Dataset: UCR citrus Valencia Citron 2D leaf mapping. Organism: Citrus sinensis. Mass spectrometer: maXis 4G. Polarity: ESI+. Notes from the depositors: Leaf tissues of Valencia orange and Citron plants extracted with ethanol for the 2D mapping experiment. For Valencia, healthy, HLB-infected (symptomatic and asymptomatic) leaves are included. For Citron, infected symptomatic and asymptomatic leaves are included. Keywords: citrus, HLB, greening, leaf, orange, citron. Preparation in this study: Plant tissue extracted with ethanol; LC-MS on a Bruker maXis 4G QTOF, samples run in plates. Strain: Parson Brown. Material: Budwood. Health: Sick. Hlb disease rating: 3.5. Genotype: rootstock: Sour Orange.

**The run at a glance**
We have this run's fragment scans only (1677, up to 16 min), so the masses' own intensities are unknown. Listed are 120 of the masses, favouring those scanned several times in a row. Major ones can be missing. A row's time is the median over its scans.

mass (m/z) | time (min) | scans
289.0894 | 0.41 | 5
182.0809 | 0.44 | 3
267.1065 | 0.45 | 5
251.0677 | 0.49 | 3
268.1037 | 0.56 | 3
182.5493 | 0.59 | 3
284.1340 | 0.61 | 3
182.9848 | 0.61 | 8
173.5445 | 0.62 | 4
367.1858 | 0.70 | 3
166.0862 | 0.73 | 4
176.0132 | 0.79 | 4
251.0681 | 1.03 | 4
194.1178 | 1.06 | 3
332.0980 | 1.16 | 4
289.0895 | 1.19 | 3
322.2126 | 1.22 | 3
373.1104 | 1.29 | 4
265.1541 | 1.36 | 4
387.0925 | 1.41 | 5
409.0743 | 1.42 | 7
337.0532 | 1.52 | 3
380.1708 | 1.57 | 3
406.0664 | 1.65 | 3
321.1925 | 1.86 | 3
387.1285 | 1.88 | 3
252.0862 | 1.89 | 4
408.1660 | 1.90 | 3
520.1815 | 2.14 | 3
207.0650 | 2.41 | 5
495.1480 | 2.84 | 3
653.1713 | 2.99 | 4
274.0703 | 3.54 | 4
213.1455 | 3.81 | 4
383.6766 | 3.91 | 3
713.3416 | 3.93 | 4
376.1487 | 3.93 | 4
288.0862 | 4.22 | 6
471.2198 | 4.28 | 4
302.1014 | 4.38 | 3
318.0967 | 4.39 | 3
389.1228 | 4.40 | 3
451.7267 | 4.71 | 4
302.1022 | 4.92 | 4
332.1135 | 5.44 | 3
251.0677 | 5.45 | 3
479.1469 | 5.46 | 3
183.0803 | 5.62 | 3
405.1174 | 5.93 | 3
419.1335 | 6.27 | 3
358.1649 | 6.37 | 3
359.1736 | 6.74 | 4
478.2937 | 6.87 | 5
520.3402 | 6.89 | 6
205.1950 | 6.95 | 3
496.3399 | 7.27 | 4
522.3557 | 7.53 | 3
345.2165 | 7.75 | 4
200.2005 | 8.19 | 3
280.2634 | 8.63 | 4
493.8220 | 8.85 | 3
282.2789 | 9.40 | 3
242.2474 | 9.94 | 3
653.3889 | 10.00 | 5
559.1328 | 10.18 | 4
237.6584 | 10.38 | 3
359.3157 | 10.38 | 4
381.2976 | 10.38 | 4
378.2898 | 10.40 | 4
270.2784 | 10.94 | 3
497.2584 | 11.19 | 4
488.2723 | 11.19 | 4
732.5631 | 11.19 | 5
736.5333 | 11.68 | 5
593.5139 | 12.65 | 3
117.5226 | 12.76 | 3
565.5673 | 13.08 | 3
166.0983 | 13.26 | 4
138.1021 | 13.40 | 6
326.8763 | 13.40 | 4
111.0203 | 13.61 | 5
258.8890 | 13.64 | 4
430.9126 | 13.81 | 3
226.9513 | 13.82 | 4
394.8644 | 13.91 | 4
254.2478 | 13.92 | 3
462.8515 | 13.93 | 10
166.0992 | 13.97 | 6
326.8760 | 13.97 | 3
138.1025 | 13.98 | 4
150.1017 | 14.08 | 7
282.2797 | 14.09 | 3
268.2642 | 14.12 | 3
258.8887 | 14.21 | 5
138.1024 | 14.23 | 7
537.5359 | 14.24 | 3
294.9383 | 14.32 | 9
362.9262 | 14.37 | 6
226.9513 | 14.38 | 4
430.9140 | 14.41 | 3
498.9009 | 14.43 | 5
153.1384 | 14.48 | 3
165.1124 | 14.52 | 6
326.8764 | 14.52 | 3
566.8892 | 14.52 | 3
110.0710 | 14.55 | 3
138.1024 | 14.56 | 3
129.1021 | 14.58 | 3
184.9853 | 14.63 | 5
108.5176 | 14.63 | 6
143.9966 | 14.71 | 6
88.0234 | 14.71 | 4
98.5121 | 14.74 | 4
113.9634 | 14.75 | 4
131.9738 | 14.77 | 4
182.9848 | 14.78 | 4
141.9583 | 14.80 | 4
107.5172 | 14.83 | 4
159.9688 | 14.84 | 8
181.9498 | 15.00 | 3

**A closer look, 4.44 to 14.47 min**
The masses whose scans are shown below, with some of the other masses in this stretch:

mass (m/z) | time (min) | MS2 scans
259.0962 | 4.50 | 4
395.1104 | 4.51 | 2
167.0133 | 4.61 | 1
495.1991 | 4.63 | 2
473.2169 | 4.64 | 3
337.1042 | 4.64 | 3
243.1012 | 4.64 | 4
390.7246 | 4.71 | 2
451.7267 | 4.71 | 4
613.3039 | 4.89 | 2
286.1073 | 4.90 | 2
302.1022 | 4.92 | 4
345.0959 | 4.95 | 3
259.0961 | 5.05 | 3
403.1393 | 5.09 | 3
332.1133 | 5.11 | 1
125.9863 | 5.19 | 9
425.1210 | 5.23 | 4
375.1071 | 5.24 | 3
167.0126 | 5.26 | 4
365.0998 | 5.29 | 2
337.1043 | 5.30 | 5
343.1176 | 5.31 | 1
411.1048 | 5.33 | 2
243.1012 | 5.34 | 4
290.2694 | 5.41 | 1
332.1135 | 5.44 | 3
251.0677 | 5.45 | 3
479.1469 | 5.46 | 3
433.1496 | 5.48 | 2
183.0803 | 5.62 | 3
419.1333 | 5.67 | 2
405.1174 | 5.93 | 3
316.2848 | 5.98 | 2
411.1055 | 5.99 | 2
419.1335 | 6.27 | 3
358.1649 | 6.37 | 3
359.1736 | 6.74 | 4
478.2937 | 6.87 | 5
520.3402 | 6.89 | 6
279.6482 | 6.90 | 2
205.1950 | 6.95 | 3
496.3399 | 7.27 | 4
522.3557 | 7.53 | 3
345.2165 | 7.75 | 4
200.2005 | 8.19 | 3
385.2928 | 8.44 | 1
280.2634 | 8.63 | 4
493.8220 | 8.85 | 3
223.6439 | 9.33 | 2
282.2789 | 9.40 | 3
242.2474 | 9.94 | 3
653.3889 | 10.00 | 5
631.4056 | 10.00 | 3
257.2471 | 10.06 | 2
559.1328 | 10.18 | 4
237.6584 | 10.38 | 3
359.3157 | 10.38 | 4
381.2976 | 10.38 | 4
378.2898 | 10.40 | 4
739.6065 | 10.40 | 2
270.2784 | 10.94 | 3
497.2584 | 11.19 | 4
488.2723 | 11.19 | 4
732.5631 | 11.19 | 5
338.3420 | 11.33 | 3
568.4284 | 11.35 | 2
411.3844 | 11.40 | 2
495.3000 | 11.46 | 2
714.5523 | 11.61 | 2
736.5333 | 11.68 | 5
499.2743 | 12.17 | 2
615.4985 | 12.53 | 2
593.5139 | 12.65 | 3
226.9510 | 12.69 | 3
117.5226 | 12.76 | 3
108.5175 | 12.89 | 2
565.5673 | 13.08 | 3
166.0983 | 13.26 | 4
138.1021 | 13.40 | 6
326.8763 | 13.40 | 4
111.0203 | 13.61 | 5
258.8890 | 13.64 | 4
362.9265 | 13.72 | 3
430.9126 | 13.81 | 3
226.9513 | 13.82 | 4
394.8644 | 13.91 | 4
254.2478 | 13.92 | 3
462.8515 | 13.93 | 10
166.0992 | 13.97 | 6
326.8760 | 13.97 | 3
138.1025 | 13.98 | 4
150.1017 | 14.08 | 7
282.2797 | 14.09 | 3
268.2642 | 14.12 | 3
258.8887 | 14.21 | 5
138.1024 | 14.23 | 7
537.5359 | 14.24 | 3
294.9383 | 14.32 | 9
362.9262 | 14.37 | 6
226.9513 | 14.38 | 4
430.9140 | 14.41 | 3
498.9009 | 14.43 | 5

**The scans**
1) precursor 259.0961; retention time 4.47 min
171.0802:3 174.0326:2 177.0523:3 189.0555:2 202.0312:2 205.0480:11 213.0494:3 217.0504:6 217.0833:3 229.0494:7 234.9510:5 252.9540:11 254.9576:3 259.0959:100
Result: Assigned ions: 229.0494 C13H9O4+, 205.0480 C11H9O4+. Tentative composition C15H15O4+.

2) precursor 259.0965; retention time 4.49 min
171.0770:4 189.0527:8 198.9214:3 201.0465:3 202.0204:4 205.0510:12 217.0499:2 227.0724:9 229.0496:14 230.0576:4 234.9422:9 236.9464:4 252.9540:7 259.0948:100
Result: Composition C15H15O4+; not identified further.

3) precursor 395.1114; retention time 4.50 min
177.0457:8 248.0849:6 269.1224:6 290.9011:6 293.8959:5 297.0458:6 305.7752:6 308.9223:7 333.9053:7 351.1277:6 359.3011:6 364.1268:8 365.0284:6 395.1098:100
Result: Tentative composition C20H20NaO7+. A better scan would help confirm this.

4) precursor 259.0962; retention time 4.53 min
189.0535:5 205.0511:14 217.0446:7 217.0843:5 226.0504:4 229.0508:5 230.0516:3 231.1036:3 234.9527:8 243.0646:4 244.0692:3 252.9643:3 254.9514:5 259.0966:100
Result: Ion C15H15O4+, likely [M+H]+ of C15H14O4; structure open.

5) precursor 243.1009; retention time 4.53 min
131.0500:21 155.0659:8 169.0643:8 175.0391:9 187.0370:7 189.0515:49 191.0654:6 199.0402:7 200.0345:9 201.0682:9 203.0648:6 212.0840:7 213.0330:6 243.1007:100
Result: Ion C15H15O3+, likely [M+H]+ of C15H14O3; structure open.

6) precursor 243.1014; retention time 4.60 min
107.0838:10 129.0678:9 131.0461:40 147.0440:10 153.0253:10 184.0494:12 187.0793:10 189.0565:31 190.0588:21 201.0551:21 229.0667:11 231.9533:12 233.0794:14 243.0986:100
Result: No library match. No confident formula. Mass differences fit C3H6 to 201.0551.

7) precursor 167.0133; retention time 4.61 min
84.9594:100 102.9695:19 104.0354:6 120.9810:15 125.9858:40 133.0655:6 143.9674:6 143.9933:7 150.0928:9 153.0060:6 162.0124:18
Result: Probably not a sample metabolite as such: manganese adduct ion, MnC6H10NO+.

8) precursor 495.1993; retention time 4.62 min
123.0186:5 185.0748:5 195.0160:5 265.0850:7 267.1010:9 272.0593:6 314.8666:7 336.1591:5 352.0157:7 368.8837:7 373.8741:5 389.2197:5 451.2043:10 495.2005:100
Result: Tentative composition C26H32NaO8+. A better scan would help confirm this.

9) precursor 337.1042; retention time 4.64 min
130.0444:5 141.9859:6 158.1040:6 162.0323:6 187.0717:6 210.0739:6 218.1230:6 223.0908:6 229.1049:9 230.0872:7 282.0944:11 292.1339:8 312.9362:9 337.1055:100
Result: Tentative composition C18H18NaO5+. Another ion of the same compound would help confirm this.

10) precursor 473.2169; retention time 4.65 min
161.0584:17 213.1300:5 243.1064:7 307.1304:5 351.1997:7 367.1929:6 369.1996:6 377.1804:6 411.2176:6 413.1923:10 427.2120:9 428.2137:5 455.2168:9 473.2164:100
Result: Tentative composition C26H33O8+.

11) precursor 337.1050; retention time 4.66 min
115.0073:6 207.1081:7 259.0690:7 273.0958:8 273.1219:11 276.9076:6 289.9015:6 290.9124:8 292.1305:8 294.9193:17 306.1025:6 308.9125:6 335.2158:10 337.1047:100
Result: Tentative composition C18H18NaO5+. Another ion of the same compound would help confirm this.

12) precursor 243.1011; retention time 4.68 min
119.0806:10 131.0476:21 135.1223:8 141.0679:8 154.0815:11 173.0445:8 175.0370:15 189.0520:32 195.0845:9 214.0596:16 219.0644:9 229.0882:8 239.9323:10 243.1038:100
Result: Tentative composition C15H15O3+.

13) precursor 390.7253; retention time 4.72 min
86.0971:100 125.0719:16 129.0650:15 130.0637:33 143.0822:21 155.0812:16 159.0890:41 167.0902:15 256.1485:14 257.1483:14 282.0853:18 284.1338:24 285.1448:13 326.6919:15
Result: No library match. No confident formula. Fragments with one fitting formula: 125.0719 C6H9N2O+, 86.0971 C5H12N+.

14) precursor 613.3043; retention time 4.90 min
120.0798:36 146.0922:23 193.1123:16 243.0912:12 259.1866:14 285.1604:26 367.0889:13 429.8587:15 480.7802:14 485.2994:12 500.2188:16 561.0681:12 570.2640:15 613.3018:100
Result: Ion C35H41N4O6+, likely [M+H]+ of C35H40N4O6; structure open. A better scan would help confirm this.

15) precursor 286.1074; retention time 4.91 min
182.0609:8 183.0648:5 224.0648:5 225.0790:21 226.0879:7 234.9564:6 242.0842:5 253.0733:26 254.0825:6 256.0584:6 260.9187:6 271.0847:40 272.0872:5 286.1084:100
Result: Tentatively Arborinine, COc1cc2c(c(O)c1OC)c(=O)c1ccccc1n2C or a related isomer (C16H15NO4, [M+H]+). Likely class: Quinolines and derivatives.
Chance of each structure for C16H15NO4 [M+H]+: Arborinine, COc1cc2c(c(O)c1OC)c(=O)c1ccccc1n2C 25%; 2-hydroxy-1,3-dimethoxy-10-methylacridin-9-one, COc1cc2c(c(OC)c1O)c(=O)c1ccccc1n2C 13%; 1-Hydroxy-3,4-dimethoxy-10-methylacridan-9-one, COc1cc(O)c2c(=O)c3ccccc3n(C)c2c1OC 6%; COc1cc(OC)c2c(=O)c3ccccc3n(C)c2c1O (in silico) 3%; something else 53%

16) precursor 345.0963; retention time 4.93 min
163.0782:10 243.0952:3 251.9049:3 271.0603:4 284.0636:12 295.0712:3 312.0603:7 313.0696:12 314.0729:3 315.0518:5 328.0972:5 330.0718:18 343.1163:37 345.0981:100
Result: Fragments: 315.0518 C16H11O7+, 313.0696 C17H13O6+, 271.0603 C15H11O5+. Tentative composition C18H17O7+.

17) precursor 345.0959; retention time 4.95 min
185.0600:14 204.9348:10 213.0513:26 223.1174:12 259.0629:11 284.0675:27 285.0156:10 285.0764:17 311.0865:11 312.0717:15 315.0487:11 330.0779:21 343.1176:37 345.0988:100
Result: Assigned product ions: 315.0487 C16H11O7+, 285.0764 C16H13O5+, 185.0600 C12H9O2+. Tentative composition C18H17O7+.

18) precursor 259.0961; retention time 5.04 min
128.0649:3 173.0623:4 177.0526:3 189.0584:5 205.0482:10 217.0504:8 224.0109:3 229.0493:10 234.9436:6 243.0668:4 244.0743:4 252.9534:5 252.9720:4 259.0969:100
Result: Composition C15H15O4+; not identified further.

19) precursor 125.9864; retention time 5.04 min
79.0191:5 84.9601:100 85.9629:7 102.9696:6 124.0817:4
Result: Probably not a sample metabolite as such: calcium adduct ion, CaC3H4NO2+. A better scan would help confirm this.

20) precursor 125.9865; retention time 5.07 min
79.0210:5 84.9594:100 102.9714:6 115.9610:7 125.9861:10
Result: Probably not a sample metabolite as such: calcium adduct ion, CaC3H4NO2+.

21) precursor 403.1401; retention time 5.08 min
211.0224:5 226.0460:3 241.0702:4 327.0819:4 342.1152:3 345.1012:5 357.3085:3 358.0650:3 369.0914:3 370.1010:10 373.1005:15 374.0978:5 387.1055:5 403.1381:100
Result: Assigned product ions: 387.1055 C20H19O8+, 241.0702 C11H13O6+, 211.0224 C9H7O6+. Ion C21H23O8+, likely [M+H]+ of C21H22O8; structure open.

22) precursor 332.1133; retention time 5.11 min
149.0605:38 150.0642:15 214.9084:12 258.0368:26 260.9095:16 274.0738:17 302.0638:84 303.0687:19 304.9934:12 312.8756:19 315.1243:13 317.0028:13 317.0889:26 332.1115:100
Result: Composition C17H18NO6+; not identified further. A better scan would help confirm this.

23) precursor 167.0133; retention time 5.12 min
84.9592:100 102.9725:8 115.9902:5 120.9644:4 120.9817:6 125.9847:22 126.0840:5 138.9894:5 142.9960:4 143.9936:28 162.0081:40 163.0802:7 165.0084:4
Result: Reads as inorganic or metal-containing ion.

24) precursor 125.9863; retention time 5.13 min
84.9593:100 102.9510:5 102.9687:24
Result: Probably not a sample metabolite as such: calcium adduct ion, CaC3H4NO2+. A better scan would help confirm this.

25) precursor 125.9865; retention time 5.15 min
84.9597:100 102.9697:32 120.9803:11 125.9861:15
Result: Probably not a sample metabolite as such: calcium adduct ion, CaC3H4NO2+.

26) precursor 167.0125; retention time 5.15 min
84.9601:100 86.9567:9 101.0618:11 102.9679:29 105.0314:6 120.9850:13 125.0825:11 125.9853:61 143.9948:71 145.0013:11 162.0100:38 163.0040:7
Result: Reads as inorganic or metal-containing ion.

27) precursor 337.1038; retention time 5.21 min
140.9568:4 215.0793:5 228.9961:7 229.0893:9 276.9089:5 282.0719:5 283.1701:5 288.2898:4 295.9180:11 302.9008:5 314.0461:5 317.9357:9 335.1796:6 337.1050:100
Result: Tentative composition C18H18NaO5+. Another ion of the same compound would help confirm this.

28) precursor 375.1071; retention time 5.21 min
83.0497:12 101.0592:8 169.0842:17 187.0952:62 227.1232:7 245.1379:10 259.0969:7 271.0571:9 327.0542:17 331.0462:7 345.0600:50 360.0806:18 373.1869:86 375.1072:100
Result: Ion C19H19O8+, likely [M+H]+ of C19H18O8; structure open.

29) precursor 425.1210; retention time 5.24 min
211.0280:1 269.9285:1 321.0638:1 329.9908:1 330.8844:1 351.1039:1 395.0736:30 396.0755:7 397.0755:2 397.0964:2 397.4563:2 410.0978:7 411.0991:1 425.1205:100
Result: Ion C21H22NaO8+, likely [M+Na]+ of C21H22O8; structure open. A better scan would help confirm this.

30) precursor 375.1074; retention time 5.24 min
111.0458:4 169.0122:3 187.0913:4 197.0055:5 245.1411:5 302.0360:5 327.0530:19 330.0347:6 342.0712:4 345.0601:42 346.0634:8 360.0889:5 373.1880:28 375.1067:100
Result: Composition C19H19O8+; not identified further. A better scan would help confirm this.

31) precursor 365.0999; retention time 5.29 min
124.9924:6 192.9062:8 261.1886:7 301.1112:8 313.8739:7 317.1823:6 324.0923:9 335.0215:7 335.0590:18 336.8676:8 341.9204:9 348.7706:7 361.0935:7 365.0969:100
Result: Composition C19H18NaO6+; not identified further. A better scan would help confirm this.

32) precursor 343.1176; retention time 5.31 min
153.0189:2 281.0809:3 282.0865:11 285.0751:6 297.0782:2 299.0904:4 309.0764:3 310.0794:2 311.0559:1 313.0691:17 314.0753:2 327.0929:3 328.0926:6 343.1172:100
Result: Assigned product ions: 313.0691 C17H13O6+, 285.0751 C16H13O5+. Level 3: C19H18O6 | [M+H]+ | Scutellarein tetramethyl ether or isomer | c12cc(OC)c(OC)c(OC)c1c(=O)cc(-c1ccc(OC)cc1)o2

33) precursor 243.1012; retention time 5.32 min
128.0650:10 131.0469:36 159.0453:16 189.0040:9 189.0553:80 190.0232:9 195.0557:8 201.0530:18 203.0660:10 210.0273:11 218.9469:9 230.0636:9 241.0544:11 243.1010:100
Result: Composition C15H15O3+; not identified further.

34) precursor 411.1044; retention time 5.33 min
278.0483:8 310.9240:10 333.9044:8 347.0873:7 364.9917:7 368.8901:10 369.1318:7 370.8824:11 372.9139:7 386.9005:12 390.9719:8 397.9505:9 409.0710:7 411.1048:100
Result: Tentative composition C20H20NaO8+. Another ion of the same compound would help confirm this.

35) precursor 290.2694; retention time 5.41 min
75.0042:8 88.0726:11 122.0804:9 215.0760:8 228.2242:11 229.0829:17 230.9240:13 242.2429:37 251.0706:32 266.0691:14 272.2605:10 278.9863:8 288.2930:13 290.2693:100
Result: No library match. No confident formula. Mass differences fit H2O to 272.2605. Fragments with one fitting formula: 122.0804 C4H12NO3+.

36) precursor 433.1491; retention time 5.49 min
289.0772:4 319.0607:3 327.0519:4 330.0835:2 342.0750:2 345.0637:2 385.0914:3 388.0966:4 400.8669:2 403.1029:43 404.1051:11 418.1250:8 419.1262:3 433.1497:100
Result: Ion C22H25O9+, likely [M+H]+ of C22H24O9; structure open.

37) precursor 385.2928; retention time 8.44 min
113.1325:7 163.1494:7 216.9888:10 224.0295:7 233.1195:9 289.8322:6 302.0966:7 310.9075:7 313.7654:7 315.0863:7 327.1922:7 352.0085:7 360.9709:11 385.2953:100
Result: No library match. No confident formula. Fragments with one fitting formula: 163.1494 C12H19+, 113.1325 C8H17+.

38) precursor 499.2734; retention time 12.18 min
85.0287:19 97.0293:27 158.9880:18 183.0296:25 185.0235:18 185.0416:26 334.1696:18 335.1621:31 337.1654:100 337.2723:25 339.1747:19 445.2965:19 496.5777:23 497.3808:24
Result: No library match. No confident formula. Fragments with one fitting formula: 97.0293 C5H5O2+, 85.0287 C4H5O2+.

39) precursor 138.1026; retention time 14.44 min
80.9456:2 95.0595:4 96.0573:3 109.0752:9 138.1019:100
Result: Ion C7H12N3+, likely [M+H]+ of C7H11N3; structure open.
Chance of each structure for C7H11N3 [M+H]+: 5-[(2R,3S)-2-methylazetidin-3-yl]-1H-imidazole, CC1NCC1c1cnc[nH]1 47%; 2,4,5,6,7,8-hexahydroimidazo[4,5-d]azepine, C1N=C2CCNCCC2=N1 10%; 3-methyl-4,5,6,7-tetrahydro-3aH-pyrazolo[4,3-c]pyridine, CC1=NN=C2CCNCC12 5%; something else 38%

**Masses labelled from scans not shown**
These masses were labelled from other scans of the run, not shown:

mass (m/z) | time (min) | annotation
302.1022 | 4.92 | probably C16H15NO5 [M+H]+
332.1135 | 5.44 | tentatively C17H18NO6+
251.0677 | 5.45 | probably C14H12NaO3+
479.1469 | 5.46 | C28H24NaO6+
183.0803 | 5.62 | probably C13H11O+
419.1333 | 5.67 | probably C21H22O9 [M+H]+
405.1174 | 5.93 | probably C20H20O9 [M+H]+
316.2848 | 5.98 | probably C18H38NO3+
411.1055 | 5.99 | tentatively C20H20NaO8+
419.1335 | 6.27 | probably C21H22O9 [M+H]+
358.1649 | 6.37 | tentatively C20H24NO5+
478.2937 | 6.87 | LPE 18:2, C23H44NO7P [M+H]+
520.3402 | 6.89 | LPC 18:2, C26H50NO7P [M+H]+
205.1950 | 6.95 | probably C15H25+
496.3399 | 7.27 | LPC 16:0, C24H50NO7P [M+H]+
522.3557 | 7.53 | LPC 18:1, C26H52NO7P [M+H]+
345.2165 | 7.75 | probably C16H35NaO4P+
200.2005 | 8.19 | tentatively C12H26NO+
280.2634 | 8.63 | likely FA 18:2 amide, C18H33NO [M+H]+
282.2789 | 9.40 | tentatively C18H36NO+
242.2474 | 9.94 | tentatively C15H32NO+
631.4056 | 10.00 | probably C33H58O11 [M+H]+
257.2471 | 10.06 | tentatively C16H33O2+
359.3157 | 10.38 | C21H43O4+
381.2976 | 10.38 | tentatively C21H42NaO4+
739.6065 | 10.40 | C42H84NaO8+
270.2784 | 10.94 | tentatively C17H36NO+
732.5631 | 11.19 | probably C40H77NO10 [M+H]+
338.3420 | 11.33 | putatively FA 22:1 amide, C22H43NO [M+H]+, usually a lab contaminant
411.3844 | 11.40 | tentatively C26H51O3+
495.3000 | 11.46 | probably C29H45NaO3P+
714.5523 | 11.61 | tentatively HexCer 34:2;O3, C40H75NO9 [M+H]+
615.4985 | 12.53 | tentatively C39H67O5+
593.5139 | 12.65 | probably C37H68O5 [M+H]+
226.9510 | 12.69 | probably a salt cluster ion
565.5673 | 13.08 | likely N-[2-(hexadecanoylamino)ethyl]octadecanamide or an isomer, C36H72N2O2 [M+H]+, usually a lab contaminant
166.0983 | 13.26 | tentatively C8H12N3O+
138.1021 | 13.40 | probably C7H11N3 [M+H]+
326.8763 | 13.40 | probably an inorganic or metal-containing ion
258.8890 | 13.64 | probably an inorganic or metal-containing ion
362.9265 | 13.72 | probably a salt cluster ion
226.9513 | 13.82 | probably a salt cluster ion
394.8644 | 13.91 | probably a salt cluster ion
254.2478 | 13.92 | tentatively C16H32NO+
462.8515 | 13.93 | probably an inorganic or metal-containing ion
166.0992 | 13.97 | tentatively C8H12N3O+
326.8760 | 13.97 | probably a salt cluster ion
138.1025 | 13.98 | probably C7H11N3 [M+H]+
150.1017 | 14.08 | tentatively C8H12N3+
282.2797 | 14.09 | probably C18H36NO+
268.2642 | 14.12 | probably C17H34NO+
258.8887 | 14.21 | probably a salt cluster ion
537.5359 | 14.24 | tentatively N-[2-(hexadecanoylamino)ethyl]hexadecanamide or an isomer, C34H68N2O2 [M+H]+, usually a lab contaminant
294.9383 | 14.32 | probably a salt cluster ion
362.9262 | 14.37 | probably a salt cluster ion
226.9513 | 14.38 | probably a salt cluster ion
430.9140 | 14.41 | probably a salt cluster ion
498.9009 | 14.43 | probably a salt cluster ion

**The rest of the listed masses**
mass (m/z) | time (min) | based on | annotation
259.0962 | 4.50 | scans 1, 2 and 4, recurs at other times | probably C15H14O4 [M+H]+ (perhaps background, or a peak's tail)
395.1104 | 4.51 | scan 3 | tentatively C20H20NaO7+
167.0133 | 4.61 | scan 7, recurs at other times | probably a manganese adduct ion (perhaps background, or a peak's tail)
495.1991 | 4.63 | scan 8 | tentatively C26H32NaO8+
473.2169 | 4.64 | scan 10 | tentatively C26H33O8+
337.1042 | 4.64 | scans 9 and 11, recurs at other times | tentatively C18H18NaO5+ (perhaps background, or a peak's tail)
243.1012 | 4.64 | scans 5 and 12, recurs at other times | probably C15H14O3 [M+H]+ (perhaps background, or a peak's tail)
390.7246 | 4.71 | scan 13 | not assigned
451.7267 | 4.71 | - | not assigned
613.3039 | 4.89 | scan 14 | probably C35H40N4O6 [M+H]+
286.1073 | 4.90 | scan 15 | tentatively Arborinine or an isomer, C16H15NO4 [M+H]+
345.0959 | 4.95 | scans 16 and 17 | tentatively C18H17O7+
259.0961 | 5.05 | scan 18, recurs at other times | probably C15H15O4+ (perhaps background, or a peak's tail)
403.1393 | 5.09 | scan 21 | probably C21H22O8 [M+H]+
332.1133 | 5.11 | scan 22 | probably C17H18NO6+
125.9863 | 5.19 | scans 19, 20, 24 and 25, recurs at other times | probably a calcium adduct ion (perhaps background, or a peak's tail)
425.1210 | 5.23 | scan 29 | probably C21H22O8 [M+Na]+
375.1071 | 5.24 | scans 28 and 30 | probably C19H18O8 [M+H]+
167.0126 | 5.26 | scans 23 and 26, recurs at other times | probably an inorganic or metal-containing ion (perhaps background, or a peak's tail)
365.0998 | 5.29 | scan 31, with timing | probably [M+Na]+ of the molecule that gives 343.1176 (tentatively Scutellarein tetramethyl ether or an isomer)
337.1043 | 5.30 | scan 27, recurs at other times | tentatively C18H18NaO5+ (perhaps background, or a peak's tail)
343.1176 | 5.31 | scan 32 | tentatively Scutellarein tetramethyl ether or an isomer, C19H18O6 [M+H]+
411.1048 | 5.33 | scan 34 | tentatively C20H20NaO8+
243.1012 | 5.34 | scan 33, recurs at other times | probably C15H15O3+ (perhaps background, or a peak's tail)
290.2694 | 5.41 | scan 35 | not assigned
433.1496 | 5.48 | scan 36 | probably C22H24O9 [M+H]+
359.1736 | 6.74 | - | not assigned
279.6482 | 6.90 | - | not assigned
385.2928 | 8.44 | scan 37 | not assigned
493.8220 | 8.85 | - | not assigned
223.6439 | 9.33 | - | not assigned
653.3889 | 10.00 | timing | probably [M+Na]+ of the molecule that gives 631.4056 (C33H58O11)
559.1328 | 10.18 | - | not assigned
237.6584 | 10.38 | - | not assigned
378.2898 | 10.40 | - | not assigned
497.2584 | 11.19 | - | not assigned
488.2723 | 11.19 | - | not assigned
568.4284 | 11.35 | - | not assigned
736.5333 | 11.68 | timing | probably [M+Na]+ of the molecule that gives 714.5523 (tentatively HexCer 34:2;O3)
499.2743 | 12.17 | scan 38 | not assigned
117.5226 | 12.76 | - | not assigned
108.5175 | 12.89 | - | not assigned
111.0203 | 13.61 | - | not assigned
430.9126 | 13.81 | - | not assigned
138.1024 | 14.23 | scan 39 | probably C7H11N3 [M+H]+

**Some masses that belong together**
- At 5.31 min, 2 masses probably come from one molecule, tentatively Scutellarein tetramethyl ether or an isomer (C19H18O6): 343.1176 [M+H]+ and 365.0998 [M+Na]+.
- At 10.00 min, 2 masses probably come from one molecule, C33H58O11: 631.4056 [M+H]+ and 653.3889 [M+Na]+.
- At 11.61 min, 2 masses probably come from one molecule, tentatively HexCer 34:2;O3 (C40H75NO9): 714.5523 [M+H]+ and 736.5333 [M+Na]+.